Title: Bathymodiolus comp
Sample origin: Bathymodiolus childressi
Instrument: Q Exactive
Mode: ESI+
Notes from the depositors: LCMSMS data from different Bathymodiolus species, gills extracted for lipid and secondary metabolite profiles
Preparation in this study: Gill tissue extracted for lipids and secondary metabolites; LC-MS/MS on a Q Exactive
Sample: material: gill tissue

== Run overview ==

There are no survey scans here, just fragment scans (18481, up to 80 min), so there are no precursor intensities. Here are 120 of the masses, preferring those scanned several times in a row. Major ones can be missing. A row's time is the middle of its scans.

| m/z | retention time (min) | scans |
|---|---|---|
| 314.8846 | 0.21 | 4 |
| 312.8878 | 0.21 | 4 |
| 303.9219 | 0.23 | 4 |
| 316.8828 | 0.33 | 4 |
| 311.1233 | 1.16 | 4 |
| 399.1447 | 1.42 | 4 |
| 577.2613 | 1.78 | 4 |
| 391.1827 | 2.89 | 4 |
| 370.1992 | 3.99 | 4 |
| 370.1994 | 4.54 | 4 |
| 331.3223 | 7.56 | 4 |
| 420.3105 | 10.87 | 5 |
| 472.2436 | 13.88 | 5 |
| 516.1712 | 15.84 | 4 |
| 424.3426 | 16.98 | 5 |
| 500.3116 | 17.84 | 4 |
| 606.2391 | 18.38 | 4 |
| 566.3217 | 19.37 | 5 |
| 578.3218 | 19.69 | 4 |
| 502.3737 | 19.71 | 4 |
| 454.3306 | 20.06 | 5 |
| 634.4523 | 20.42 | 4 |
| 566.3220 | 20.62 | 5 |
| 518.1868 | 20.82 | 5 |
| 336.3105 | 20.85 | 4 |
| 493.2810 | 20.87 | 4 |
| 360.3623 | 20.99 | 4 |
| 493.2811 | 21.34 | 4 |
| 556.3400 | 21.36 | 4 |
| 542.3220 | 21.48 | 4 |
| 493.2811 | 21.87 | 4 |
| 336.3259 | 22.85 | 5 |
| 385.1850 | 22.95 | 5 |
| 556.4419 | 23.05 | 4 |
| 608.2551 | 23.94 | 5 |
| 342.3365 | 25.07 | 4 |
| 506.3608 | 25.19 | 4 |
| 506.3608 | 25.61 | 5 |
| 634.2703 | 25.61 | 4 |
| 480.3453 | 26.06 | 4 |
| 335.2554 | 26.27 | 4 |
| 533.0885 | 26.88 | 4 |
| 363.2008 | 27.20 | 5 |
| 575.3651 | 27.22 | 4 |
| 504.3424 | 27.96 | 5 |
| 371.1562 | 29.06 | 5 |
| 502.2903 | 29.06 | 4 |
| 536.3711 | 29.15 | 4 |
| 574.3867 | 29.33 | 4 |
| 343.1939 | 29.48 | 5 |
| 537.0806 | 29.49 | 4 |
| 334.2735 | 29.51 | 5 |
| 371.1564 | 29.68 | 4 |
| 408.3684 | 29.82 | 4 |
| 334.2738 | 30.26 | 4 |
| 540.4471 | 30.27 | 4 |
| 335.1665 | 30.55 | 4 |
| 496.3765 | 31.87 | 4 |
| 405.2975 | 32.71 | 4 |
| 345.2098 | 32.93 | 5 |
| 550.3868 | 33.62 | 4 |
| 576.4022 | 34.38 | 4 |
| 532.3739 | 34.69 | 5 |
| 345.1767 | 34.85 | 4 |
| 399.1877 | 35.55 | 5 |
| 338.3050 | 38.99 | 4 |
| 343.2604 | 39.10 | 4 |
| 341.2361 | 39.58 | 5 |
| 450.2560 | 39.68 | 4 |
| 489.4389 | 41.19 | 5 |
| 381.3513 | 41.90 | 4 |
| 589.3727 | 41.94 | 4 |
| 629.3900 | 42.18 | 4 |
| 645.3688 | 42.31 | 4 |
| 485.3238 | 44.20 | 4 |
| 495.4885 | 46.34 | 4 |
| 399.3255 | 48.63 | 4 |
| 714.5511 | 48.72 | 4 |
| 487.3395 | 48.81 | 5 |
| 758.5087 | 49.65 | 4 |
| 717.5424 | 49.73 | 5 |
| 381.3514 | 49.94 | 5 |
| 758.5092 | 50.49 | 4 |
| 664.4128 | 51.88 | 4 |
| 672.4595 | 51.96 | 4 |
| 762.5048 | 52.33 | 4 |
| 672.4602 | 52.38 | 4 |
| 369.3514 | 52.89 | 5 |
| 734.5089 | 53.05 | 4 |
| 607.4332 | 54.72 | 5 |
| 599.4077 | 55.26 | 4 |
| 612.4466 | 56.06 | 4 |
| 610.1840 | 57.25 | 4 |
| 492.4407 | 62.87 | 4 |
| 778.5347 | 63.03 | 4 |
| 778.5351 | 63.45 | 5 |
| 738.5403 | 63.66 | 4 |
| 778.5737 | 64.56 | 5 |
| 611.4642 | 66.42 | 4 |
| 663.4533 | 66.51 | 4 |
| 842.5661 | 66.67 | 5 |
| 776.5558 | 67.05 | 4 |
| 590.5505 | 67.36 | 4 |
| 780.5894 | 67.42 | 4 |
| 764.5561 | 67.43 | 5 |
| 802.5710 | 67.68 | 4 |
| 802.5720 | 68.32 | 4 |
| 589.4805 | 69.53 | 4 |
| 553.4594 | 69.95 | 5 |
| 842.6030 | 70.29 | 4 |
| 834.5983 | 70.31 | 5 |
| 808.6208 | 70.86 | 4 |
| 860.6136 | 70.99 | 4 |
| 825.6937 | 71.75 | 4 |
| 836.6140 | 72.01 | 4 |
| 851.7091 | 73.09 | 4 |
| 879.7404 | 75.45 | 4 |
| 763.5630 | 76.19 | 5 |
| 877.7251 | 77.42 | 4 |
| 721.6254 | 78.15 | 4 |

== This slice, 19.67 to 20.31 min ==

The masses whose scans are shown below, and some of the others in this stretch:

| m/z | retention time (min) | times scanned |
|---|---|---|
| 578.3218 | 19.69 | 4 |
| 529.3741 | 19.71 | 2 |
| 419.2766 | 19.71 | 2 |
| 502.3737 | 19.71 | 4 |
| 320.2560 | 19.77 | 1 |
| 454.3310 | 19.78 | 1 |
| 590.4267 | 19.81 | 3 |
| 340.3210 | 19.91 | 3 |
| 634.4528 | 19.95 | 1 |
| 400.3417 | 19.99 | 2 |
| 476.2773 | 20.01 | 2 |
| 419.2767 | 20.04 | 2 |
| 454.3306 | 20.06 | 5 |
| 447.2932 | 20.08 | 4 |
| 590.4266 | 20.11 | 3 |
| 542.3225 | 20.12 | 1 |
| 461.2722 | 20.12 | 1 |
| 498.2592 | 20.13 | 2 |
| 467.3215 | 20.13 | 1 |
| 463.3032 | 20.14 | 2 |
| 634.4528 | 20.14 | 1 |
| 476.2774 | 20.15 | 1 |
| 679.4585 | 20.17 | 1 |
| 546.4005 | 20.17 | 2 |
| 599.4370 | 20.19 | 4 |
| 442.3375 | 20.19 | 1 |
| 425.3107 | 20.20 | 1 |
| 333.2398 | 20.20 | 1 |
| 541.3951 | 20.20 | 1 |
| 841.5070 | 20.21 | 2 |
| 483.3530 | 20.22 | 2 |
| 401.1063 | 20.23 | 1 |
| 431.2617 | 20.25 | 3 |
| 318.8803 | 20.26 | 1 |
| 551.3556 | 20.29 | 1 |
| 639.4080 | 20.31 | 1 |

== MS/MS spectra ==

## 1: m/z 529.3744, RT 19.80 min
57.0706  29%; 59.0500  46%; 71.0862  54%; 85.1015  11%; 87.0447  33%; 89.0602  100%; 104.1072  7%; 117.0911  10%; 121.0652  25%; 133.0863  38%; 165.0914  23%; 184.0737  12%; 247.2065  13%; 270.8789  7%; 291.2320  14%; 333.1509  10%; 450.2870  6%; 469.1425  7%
Tentatively CCCCCCCCCc1ccc(OCCOCCOCCOCCOCCOCCOCCO)cc1 or a related isomer (C29H52O8, [M+H]+). Class: Phenol ethers.
Fragment ions:
  57.0706 C4H9+
  59.0500 C3H7O+
  71.0862 C5H11+
  85.1015 C6H13+
  87.0447 C4H7O2+
  117.0911 C6H13O2+
  121.0652 C8H9O+
  165.0914 C10H13O2+
  247.2065 C17H27O+
  291.2320 C19H31O2+
Candidates for C29H52O8 [M+H]+, with the chance of each:
  CCCCCCCCCc1ccc(OCCOCCOCCOCCOCCOCCOCCO)cc1: 0.43
  CCCCCCC(C)(C)c1ccc(OCCOCCOCCOCCOCCOCCOCCO)cc1: 0.05
  CCCCCCCCCc1ccccc1OCCOCCOCCOCCOCCOCCOCCO: 0.03
  not listed: 0.49

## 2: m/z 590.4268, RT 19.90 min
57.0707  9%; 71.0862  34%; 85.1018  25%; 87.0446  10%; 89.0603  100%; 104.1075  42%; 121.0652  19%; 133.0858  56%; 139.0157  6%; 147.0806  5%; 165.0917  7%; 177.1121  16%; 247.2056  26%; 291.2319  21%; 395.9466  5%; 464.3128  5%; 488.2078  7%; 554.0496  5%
The ion is C31H60NO9+. Class: Phenol ethers.
Fragment ions:
  57.0707 C4H9+
  71.0862 C5H11+
  85.1018 C6H13+
  87.0446 C4H7O2+
  121.0652 C8H9O+
  147.0806 C10H11O+
  165.0917 C10H13O2+
  247.2056 C17H27O+
  291.2319 C19H31O2+

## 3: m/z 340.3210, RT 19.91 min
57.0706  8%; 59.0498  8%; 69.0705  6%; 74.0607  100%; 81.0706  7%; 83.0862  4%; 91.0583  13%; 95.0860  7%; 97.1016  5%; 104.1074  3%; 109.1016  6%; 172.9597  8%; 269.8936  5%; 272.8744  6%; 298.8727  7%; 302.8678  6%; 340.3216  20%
Likely formula C21H41NO2 ([M+H]+, ion C21H42NO2+).
Fragment ions:
  57.0706 C4H9+
  59.0498 C3H7O+
  69.0705 C5H9+
  74.0607 C3H8NO+
  81.0706 C6H9+
  95.0860 C7H11+
  97.1016 C7H13+
  109.1016 C8H13+
  340.3216 C21H42NO2+ (precursor)

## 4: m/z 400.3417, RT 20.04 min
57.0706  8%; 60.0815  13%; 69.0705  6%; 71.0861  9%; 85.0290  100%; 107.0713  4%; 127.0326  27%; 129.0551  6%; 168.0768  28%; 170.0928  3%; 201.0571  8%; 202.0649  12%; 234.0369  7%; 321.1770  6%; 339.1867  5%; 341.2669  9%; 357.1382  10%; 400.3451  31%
The ion is C23H46NO4+.
Fragment ions:
  57.0706 C4H9+
  60.0815 C3H10N+
  69.0705 C5H9+
  71.0861 C5H11+
  85.0290 C4H5O2+
  107.0713 C4H11O3+
  129.0551 C6H9O3+
  400.3451 C23H46NO4+ (precursor)

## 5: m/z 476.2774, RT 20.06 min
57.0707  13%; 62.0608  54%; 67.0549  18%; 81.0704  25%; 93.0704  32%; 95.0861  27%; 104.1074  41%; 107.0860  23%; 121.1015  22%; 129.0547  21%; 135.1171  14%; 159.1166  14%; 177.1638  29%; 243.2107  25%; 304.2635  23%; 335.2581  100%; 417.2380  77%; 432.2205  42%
LPE 18:3, C23H42NO7P, [M+H]+; lysophosphatidylethanolamine by its class-specific fragments.
Fragment ions:
  57.0707 C4H9+
  62.0608 C2H8NO+
  67.0549 C5H7+
  81.0704 C6H9+
  93.0704 C7H9+
  95.0861 C7H11+
  107.0860 C8H11+
  121.1015 C9H13+
  129.0547 C6H9O3+
  135.1171 C10H15+
  159.1166 C12H15+
  177.1638 C13H21+
  243.2107 C18H27+
  335.2581 C21H35O3+

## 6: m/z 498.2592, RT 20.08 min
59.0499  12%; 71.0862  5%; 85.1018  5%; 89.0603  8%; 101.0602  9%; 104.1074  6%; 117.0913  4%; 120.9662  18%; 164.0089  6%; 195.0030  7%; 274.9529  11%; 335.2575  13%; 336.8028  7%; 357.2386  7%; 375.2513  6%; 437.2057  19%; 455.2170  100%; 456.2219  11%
[M+Na]+ of LPE 18:3, C23H42NO7P.
Fragment ions:
  59.0499 C3H7O+
  71.0862 C5H11+
  85.1018 C6H13+
  89.0603 C4H9O2+
  101.0602 C5H9O2+
  104.1074 C5H14NO+
  117.0913 C6H13O2+
  164.0089 C2H8NNaO4P+
  195.0030 C3H9NaO6P+
  335.2575 C19H36NaO3+
  375.2513 C21H36NaO4+
  455.2170 C21H37NaO7P+

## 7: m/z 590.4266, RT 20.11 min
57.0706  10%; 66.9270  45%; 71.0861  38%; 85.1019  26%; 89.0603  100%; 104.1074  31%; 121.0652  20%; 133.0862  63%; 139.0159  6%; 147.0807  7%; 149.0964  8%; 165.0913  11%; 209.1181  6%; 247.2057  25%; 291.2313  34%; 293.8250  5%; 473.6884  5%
The ion is C31H60NO9+.
Fragment ions:
  57.0706 C4H9+
  71.0861 C5H11+
  85.1019 C6H13+
  121.0652 C8H9O+
  147.0807 C10H11O+
  149.0964 C10H13O+
  165.0913 C10H13O2+
  209.1181 C12H17O3+
  247.2057 C17H27O+

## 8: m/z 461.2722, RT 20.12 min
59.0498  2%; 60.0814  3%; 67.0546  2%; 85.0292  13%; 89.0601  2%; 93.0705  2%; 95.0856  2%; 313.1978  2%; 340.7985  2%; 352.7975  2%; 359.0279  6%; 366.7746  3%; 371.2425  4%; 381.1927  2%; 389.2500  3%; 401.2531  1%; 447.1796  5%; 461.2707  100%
Precursor loses C2H4O2 to 401.2531. By mass alone: 95.0856 C7H11+, 93.0705 C7H9+, 89.0601 C4H9O2+, 85.0292 C4H5O2+, 67.0546 C5H7+, 60.0814 C3H10N+, 59.0498 C3H7O+.

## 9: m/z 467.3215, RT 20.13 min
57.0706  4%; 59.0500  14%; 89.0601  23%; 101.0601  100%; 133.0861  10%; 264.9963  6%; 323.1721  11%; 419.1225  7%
Likely formula C23H46O9 ([M+H]+, ion C23H47O9+).
Fragment ions:
  59.0500 C3H7O+
  89.0601 C4H9O2+
  101.0601 C5H9O2+
  133.0861 C6H13O3+
  323.1721 C14H27O8+
Candidates for C23H46O9 [M+H]+, with the chance of each:
  CC(=O)OC(C)COC(C)COC(C)COC(C)COC(C)COC(C)COC(C)CO (in silico): 0.10
  CC(=O)OCC(C)OCC(C)OCC(C)OCC(C)OCC(C)OCC(C)OCC(C)O (in silico): 0.04
  not listed: 0.86

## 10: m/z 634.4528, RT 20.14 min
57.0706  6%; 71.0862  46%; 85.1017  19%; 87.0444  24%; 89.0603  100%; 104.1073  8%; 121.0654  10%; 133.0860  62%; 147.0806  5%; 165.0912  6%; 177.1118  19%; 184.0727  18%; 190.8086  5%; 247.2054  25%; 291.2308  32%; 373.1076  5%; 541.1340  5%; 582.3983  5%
The ion is C33H64NO10+.
Fragment ions:
  57.0706 C4H9+
  71.0862 C5H11+
  85.1017 C6H13+
  87.0444 C4H7O2+
  89.0603 C4H9O2+
  121.0654 C8H9O+
  133.0860 C6H13O3+
  147.0806 C10H11O+
  165.0912 C10H13O2+
  177.1118 C8H17O4+

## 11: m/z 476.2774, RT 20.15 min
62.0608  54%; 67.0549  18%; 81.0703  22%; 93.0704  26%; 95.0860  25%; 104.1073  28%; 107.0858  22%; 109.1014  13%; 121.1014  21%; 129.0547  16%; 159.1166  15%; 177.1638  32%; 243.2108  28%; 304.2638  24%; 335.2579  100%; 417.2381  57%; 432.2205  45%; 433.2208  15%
lysophosphatidylethanolamine; LPE 18:3; C23H42NO7P; [M+H]+.
Fragment ions:
  62.0608 C2H8NO+
  67.0549 C5H7+
  81.0703 C6H9+
  93.0704 C7H9+
  95.0860 C7H11+
  107.0858 C8H11+
  109.1014 C8H13+
  121.1014 C9H13+
  129.0547 C6H9O3+
  159.1166 C12H15+
  177.1638 C13H21+
  243.2108 C18H27+
  304.2638 C20H34NO+

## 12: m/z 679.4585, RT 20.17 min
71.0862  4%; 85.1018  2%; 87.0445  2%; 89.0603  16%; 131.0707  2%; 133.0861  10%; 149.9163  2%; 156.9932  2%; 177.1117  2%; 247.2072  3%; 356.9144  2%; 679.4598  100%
[M+Na]+ of C33H68O12, probably PPG (11), CC(O)COC(C)COC(C)COC(C)COC(C)COC(C)COC(C)COC(C)COC(C)COC(C)COC(C)CO. Another ion of the same compound would help confirm this.
Fragment ions:
  71.0862 C5H11+
  85.1018 C6H13+
  87.0445 C4H7O2+
  89.0603 C4H9O2+ (piece *COC(C)CO)
  131.0707 C6H11O3+
  133.0861 C6H13O3+
  247.2072 C17H27O+
  679.4598 C33H68NaO12+ (precursor)

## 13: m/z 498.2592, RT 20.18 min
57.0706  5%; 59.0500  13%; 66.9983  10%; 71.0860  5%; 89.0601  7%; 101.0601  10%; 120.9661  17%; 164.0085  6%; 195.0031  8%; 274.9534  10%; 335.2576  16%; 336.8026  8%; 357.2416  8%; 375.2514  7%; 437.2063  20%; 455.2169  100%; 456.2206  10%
The ion is C23H42NNaO7P+.

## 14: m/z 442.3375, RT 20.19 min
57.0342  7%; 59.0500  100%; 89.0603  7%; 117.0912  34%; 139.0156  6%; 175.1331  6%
[M+NH4]+ of C21H44O8: PPG (7), CC(O)COC(C)COC(C)COC(C)COC(C)COC(C)COC(C)CO, or an isomer much like it.
Fragment ions:
  57.0342 C3H5O+
  59.0500 C3H7O+
  89.0603 C4H9O2+
  117.0912 C6H13O2+
  175.1331 C9H19O3+
Candidates for C21H44O8 [M+NH4]+, with the chance of each:
  PPG (7), CC(O)COC(C)COC(C)COC(C)COC(C)COC(C)COC(C)CO: 0.34
  CC(O)COCC(C)OCC(C)OCC(C)OCC(C)OCC(C)OCC(C)O: 0.06
  not listed: 0.60

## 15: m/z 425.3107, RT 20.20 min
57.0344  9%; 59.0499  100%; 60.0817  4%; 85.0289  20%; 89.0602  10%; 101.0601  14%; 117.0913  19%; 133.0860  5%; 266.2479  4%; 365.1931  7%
[M+H]+ of C21H44O8: PPG (7), CC(O)COC(C)COC(C)COC(C)COC(C)COC(C)COC(C)CO, or an isomer much like it.
Fragment ions:
  57.0344 C3H5O+
  59.0499 C3H7O+
  85.0289 C4H5O2+
  89.0602 C4H9O2+
  101.0601 C5H9O2+
  117.0913 C6H13O2+
  133.0860 C6H13O3+
Candidates for C21H44O8 [M+H]+, with the chance of each:
  PPG (7), CC(O)COC(C)COC(C)COC(C)COC(C)COC(C)COC(C)CO: 0.36
  CC(O)COCC(C)OCC(C)OCC(C)OCC(C)OCC(C)OCC(C)O: 0.03
  not listed: 0.61

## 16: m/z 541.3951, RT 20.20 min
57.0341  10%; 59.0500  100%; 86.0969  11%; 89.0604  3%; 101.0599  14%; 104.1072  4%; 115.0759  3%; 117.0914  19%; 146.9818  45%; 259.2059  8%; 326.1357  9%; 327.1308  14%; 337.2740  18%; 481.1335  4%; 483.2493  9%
By mass alone: 117.0914 C6H13O2+, 101.0599 C5H9O2+, 86.0969 C5H12N+, 57.0341 C3H5O+.

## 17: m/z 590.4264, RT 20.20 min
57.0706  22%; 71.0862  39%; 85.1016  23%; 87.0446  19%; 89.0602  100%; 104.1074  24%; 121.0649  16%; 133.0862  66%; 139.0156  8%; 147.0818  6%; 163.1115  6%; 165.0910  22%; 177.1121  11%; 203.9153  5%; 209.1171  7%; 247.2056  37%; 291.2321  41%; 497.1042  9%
The ion is C31H60NO9+.
Fragment ions:
  57.0706 C4H9+
  71.0862 C5H11+
  85.1016 C6H13+
  87.0446 C4H7O2+
  121.0649 C8H9O+
  147.0818 C10H11O+
  163.1115 C11H15O+
  165.0910 C10H13O2+
  209.1171 C12H17O3+
  247.2056 C17H27O+
  291.2321 C19H31O2+

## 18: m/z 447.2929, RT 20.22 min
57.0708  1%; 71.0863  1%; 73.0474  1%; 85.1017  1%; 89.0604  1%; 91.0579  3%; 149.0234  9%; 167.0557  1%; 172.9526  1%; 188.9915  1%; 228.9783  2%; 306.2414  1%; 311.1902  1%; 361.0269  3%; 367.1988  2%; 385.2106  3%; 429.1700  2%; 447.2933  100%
The ion is C21H44NaO8+. Another ion of the same compound would help confirm this.

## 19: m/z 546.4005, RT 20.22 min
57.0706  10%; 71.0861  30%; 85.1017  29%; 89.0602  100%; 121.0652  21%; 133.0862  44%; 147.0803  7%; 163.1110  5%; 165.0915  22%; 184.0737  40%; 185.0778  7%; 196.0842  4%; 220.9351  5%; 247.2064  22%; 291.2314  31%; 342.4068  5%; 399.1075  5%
By mass alone: 133.0862 C6H13O3+, 121.0652 C8H9O+, 89.0602 C4H9O2+, 85.1017 C6H13+, 71.0861 C5H11+, 57.0706 C4H9+.

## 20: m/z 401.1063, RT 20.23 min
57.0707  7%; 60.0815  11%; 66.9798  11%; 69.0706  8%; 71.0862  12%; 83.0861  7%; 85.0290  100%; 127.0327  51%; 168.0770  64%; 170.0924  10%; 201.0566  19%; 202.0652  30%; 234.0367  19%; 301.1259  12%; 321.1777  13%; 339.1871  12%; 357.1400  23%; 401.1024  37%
Likely formula C14H20N6O4S2 ([M+H]+, ion C14H21N6O4S2+).
Fragment ions:
  57.0707 C4H9+
  60.0815 C3H10N+
  69.0706 C5H9+
  71.0862 C5H11+
  83.0861 C6H11+
  85.0290 C4H5O2+
  127.0327 C5H7N2S+
  168.0770 C7H10N3O2+
  170.0924 C7H12N3O2+
  202.0652 C7H12N3O2S+
  234.0367 C7H12N3O2S2+
Candidates for C14H20N6O4S2 [M+H]+, with the chance of each:
  ovothiol A disulfide, Cn1cnc(SSc2ncn(C)c2CC(N)C(=O)O)c1CC(N)C(=O)O: 0.26
  Cn1cnc(CC(N)C(=O)O)c1SSc1c(CC(N)C(=O)O)ncn1C: 0.15
  not listed: 0.59

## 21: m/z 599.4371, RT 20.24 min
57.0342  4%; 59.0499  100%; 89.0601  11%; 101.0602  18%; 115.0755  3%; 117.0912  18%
Tentatively CC(O)COC(C)COC(C)COC(C)COC(C)COCC(C)OCC(C)OCC(C)OCC(C)OCC(C)O or a related isomer (C30H62O11, [M+H]+).
Fragment ions:
  57.0342 C3H5O+
  59.0499 C3H7O+
  89.0601 C4H9O2+
  101.0602 C5H9O2+
  117.0912 C6H13O2+

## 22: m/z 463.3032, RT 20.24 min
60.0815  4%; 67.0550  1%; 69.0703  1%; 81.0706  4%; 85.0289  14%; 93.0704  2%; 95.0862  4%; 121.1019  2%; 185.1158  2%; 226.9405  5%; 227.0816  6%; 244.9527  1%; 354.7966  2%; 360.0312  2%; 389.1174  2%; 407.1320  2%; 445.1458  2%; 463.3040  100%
By mass alone: 121.1019 C9H13+, 95.0862 C7H11+, 93.0704 C7H9+, 85.0289 C4H5O2+, 81.0706 C6H9+, 69.0703 C5H9+, 67.0550 C5H7+, 60.0815 C3H10N+.

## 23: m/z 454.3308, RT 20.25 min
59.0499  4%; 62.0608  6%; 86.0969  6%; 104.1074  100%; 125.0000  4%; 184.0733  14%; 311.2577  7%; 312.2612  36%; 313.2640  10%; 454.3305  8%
Probably LPC O-14:0, C22H48NO6P, as [M+H]+.
Fragment ions:
  62.0608 C2H8NO+
  86.0969 C5H12N+
  104.1074 C5H14NO+
  184.0733 C5H15NO4P+
  454.3305 C22H49NO6P+ (precursor)

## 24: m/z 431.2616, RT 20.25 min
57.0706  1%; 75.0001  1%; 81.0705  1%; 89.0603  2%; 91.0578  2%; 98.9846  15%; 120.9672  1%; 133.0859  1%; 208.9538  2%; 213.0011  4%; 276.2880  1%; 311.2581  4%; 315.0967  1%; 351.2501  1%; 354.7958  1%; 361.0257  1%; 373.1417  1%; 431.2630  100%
Likely formula C20H40O8 ([M+Na]+, ion C20H40NaO8+). Another ion of the same compound would help confirm this.
Fragment ions:
  81.0705 C6H9+
  89.0603 C4H9O2+
  133.0859 C6H13O3+
  311.2581 C19H35O3+
  431.2630 C20H40NaO8+ (precursor)

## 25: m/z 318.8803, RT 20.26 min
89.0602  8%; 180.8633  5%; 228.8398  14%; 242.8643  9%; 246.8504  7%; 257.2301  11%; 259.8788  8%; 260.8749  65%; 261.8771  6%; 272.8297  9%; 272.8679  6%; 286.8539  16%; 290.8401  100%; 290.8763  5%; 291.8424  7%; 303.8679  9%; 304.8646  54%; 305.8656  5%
Likely inorganic or metal-containing ion.

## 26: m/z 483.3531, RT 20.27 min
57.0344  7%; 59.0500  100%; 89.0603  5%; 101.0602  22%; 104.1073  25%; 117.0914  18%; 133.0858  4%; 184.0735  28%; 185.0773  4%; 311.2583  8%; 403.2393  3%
Likely formula C24H50O9 ([M+H]+, ion C24H51O9+).
Fragment ions:
  57.0344 C3H5O+
  59.0500 C3H7O+
  89.0603 C4H9O2+
  101.0602 C5H9O2+
  117.0914 C6H13O2+

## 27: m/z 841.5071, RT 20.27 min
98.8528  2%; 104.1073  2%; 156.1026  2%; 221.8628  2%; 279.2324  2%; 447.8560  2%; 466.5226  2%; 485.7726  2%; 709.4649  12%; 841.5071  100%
Best ion formula, uncertain: C46H74NaO12+.

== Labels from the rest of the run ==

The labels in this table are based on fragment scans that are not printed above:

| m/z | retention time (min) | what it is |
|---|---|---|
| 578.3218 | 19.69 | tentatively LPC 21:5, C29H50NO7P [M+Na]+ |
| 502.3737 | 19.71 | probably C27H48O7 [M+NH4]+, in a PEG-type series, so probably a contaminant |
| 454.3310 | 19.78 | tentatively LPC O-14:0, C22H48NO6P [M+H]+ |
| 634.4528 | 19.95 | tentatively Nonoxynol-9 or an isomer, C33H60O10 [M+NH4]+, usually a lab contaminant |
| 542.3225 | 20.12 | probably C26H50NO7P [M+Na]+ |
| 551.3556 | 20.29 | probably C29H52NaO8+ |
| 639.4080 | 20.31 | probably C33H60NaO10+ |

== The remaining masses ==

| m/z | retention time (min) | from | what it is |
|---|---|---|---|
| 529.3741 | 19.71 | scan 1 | tentatively CCCCCCCCCc1ccc(OCCOCCOCCOCCOCCOCCOCCO)cc1 or an isomer, C29H52O8 [M+H]+, usually a lab contaminant |
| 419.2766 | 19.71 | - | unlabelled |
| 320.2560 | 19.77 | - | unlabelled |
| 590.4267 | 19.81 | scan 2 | C31H60NO9+, in a PEG-type series, so probably a contaminant |
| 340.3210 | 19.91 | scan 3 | probably C21H41NO2 [M+H]+ |
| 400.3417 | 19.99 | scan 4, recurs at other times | C23H46NO4+ (perhaps background, or a peak's tail) |
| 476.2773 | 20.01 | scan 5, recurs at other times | LPE 18:3, C23H42NO7P [M+H]+ (perhaps background, or a peak's tail) |
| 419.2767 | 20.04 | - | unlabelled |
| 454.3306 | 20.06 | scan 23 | likely LPC O-14:0, C22H48NO6P [M+H]+ |
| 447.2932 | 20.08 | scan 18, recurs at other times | probably C21H44NaO8+ (perhaps background, or a peak's tail) |
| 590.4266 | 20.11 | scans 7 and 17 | C31H60NO9+, in a PEG-type series, so probably a contaminant |
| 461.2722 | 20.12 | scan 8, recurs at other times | unlabelled (perhaps background, or a peak's tail) |
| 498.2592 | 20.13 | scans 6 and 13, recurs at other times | LPE 18:3, C23H42NO7P [M+Na]+ (perhaps background, or a peak's tail) |
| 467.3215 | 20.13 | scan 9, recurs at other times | probably C23H46O9 [M+H]+ (perhaps background, or a peak's tail) |
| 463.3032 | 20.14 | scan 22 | unlabelled |
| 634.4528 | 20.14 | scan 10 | C33H64NO10+ |
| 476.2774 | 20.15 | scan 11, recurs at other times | LPE 18:3, C23H42NO7P [M+H]+ (perhaps background, or a peak's tail) |
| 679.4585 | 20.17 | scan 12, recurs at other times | likely PPG (11), C33H68O12 [M+Na]+, usually a lab contaminant (perhaps background, or a peak's tail) |
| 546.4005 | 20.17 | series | likely a PEG-type polymer or detergent, one of a series 44.026 Da apart in neutral mass |
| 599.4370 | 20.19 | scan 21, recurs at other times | tentatively CC(O)COC(C)COC(C)COC(C)COC(C)COCC(C)OCC(C)OCC(C)OCC(C)OCC(C)O or an isomer, C30H62O11 [M+H]+, usually a lab contaminant (perhaps background, or a peak's tail) |
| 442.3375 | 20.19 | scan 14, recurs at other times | PPG (7) or an isomer, C21H44O8 [M+NH4]+, usually a lab contaminant (perhaps background, or a peak's tail) |
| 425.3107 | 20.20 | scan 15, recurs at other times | PPG (7) or an isomer, C21H44O8 [M+H]+, usually a lab contaminant (perhaps background, or a peak's tail) |
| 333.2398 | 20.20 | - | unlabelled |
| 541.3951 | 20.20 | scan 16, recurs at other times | unlabelled (perhaps background, or a peak's tail) |
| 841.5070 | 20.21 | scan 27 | tentatively C46H74NaO12+ |
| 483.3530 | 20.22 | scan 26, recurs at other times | probably C24H50O9 [M+H]+ (perhaps background, or a peak's tail) |
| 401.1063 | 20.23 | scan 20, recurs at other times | probably C14H20N6O4S2 [M+H]+ (perhaps background, or a peak's tail) |
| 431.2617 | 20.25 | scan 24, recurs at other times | probably C20H40O8 [M+Na]+ (perhaps background, or a peak's tail) |
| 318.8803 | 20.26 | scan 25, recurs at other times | probably an inorganic or metal-containing ion (perhaps background, or a peak's tail) |